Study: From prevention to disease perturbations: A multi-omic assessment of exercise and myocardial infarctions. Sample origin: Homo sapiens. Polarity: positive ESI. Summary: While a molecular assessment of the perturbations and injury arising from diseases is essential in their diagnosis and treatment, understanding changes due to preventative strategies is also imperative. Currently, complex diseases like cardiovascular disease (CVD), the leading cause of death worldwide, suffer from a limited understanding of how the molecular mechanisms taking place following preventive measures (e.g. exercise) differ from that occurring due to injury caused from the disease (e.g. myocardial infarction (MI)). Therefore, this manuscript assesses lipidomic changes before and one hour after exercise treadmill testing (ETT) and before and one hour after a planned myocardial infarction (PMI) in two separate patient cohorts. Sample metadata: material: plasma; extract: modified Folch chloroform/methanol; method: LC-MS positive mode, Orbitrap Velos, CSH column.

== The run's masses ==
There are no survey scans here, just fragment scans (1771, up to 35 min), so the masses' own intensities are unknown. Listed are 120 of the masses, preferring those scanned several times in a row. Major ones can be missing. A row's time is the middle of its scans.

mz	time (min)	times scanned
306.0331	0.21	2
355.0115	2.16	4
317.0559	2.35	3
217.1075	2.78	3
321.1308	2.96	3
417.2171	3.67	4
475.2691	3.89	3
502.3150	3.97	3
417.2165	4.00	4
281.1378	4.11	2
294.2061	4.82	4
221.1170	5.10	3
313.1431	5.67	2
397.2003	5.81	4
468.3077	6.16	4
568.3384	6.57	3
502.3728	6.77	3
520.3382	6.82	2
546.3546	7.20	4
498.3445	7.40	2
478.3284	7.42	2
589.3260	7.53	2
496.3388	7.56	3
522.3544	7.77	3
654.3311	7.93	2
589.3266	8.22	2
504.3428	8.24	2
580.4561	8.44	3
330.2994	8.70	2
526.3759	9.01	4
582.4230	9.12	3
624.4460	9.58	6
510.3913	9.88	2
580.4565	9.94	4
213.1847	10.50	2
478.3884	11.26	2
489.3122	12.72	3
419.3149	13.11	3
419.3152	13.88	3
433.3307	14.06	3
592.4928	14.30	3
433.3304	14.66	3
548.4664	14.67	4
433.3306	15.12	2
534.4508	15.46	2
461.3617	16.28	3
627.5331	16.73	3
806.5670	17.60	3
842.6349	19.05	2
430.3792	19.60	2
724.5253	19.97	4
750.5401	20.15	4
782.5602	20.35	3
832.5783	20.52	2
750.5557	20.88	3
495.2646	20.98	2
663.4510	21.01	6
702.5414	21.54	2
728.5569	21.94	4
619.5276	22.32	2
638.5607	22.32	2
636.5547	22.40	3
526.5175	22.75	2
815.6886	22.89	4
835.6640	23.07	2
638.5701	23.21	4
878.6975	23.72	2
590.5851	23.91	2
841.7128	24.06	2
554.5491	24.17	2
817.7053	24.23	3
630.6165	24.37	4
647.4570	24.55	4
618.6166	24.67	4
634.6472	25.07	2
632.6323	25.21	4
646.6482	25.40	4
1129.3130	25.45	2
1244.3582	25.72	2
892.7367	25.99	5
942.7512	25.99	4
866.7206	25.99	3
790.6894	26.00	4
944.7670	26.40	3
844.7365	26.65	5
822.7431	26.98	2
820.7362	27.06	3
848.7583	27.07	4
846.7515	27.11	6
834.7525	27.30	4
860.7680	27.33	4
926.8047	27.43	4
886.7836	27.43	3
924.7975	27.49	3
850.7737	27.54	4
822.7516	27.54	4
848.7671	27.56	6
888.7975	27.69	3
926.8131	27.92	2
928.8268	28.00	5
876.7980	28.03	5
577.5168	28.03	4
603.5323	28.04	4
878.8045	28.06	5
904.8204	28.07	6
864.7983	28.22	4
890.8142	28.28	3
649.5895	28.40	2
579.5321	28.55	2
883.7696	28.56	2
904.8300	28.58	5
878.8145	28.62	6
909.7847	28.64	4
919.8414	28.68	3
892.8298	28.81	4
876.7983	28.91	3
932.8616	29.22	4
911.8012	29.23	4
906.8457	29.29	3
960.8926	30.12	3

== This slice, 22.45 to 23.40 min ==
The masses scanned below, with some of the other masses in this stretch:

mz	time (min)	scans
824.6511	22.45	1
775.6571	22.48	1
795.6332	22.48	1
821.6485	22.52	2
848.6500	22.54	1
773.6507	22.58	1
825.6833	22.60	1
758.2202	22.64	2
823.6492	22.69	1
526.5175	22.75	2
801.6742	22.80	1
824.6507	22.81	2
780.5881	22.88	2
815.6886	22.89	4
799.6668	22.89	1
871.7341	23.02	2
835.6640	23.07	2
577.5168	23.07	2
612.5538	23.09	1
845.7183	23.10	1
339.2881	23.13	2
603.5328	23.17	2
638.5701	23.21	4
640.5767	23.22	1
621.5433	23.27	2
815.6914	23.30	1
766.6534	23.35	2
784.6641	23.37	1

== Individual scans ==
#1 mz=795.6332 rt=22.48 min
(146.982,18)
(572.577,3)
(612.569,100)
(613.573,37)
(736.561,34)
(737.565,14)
Ion C44H89N2NaO6P+, likely [M+Na]+ of C44H89N2O6P; structure open. (p = 0.78). Likely class: Sphingolipids.
Peak formulas, by exact mass:
  146.982 C2H5NaO4P+
  736.561 C41H80NNaO6P+ (loss of C3H9N)

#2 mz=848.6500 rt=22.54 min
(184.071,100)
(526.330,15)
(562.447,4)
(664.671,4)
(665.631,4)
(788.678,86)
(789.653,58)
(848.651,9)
Best ion formula, uncertain: C50H91NO7P+.

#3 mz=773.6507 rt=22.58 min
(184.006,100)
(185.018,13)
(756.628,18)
Composition C44H90N2O6P+; not identified further. A better scan would help confirm this.

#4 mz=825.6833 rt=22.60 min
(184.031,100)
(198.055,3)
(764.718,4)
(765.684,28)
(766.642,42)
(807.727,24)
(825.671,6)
Probably SM 43:3;O2, C48H93N2O6P, as [M+H]+. A better scan would help confirm this. (p = 0.85)

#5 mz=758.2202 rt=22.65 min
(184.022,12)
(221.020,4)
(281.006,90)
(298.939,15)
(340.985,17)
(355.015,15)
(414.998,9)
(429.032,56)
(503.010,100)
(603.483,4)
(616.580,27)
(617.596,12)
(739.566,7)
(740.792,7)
Reads as siloxane background ion. A better scan would help confirm this. (p = 0.93)

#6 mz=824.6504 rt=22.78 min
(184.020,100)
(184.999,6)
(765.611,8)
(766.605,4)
Best ion formula, uncertain: C48H91NO7P+. Much of the strong signal is not assigned to this ion.

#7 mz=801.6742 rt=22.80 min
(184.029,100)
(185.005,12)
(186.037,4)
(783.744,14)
Best ion formula, uncertain: C46H92N2O6P+. What was isolated is the M+2 isotope of that ion.

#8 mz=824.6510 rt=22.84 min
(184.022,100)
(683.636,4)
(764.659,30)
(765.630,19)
Best ion formula, uncertain: C48H91NO7P+. A better scan would help confirm this. Much of the strong signal is not assigned to this ion.

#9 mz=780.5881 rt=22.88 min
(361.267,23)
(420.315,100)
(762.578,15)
A weak lead: PE 40:3, C45H84NO8P, [M+H-H2O]+. A better scan would help confirm this. (p = 0.67).
Peak formulas, by exact mass:
  762.578 C45H81NO6P+ (loss of H2O)

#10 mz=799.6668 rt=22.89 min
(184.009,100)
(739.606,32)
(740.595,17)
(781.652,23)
Composition C46H92N2O6P+; not identified further. A better scan would help confirm this.

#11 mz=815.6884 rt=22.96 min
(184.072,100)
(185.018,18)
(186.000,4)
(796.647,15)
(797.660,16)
Best ion formula, uncertain: C47H94N2O6P+. What was isolated is the M+2 isotope of that ion.

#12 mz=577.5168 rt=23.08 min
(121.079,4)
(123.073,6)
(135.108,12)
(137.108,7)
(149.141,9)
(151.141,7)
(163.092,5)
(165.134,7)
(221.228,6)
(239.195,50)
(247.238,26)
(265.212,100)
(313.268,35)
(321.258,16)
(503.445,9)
Best ion formula, uncertain: C37H69O4+. A better scan would help confirm this. Much of the strong signal is not assigned to this ion.

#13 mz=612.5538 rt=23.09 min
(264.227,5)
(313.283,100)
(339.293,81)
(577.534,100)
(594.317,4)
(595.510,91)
Best ion formula, uncertain: C37H74NO5+. A better scan would help confirm this. Much of the strong signal is not assigned to this ion.

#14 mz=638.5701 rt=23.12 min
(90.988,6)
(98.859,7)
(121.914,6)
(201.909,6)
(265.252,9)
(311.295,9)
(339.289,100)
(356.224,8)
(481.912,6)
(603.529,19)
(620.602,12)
Ion C39H76NO5+, likely [M+NH4]+ of C39H72O5; structure open. (p = 0.96).
Peak formulas, by exact mass:
  265.252 C18H33O+
  311.295 C20H39O2+
  339.289 C21H39O3+

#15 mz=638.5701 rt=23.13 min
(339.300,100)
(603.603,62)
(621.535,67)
Best ion formula, uncertain: C39H76NO5+. A better scan would help confirm this. Much of the strong signal is not assigned to this ion.

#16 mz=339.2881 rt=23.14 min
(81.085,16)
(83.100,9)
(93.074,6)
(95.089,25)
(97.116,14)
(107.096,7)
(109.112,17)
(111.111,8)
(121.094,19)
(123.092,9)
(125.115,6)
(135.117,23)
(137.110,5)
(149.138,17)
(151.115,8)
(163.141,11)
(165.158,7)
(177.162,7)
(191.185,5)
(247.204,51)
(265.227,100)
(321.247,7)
Composition C21H39O3+; not identified further. A better scan would help confirm this. Much of the strong signal is not assigned to this ion.

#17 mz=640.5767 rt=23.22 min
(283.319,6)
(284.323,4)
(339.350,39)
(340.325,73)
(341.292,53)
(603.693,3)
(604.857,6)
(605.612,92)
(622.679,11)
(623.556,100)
Best ion formula, uncertain: C39H76NO5+. What was isolated is the M+2 isotope of that ion.

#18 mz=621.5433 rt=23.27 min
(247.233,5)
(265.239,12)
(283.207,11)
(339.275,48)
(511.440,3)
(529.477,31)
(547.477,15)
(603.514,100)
Best ion formula, uncertain: C39H73O5+. This ion alone may not settle the call. Much of the strong signal is not assigned to this ion.

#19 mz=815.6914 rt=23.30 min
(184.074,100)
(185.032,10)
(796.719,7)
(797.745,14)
Best ion formula, uncertain: C47H94N2O6P+. What was isolated is the M+2 isotope of that ion.

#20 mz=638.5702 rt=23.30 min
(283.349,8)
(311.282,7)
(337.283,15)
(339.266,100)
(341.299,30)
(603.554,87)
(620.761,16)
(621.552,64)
Composition C39H76NO5+; not identified further. A better scan would help confirm this.

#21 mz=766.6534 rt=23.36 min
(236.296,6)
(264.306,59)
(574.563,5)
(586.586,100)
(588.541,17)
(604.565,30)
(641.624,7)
Composition C46H88NO7+; not identified further. A better scan would help confirm this.

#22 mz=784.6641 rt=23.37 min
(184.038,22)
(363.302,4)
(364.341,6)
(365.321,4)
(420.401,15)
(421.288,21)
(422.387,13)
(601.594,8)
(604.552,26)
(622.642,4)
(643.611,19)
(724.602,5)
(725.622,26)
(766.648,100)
Best ion formula, uncertain: C46H90NO8+.

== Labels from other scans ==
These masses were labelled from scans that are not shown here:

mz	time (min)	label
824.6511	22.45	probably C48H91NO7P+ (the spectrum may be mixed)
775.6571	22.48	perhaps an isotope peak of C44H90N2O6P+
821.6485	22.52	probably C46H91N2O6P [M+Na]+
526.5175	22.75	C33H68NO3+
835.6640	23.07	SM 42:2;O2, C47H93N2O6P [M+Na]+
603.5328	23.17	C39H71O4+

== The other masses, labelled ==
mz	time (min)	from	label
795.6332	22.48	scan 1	probably C44H89N2O6P [M+Na]+
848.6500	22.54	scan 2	tentatively C50H91NO7P+
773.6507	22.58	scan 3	probably C44H90N2O6P+
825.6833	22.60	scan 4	likely SM 43:3;O2, C48H93N2O6P [M+H]+
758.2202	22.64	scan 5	probably a siloxane background ion
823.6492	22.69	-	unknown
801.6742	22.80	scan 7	perhaps an isotope peak of C46H92N2O6P+
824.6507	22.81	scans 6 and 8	tentatively C48H91NO7P+ (the spectrum may be mixed)
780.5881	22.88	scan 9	tentatively PE 40:3, C45H84NO8P [M+H-H2O]+
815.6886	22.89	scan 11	perhaps an isotope peak of C47H94N2O6P+
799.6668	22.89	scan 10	probably C46H92N2O6P+
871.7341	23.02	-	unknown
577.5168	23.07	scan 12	tentatively C37H69O4+ (the spectrum may be mixed)
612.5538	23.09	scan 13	tentatively C37H74NO5+ (the spectrum may be mixed)
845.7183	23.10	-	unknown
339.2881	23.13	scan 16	probably C21H39O3+ (the spectrum may be mixed)
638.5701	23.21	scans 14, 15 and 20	probably C39H72O5 [M+NH4]+
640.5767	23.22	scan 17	perhaps an isotope peak of C39H76NO5+
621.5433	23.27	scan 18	tentatively C39H73O5+ (the spectrum may be mixed)
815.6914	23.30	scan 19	perhaps an isotope peak of C47H94N2O6P+
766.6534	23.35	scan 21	probably C46H88NO7+
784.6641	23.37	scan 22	tentatively C46H90NO8+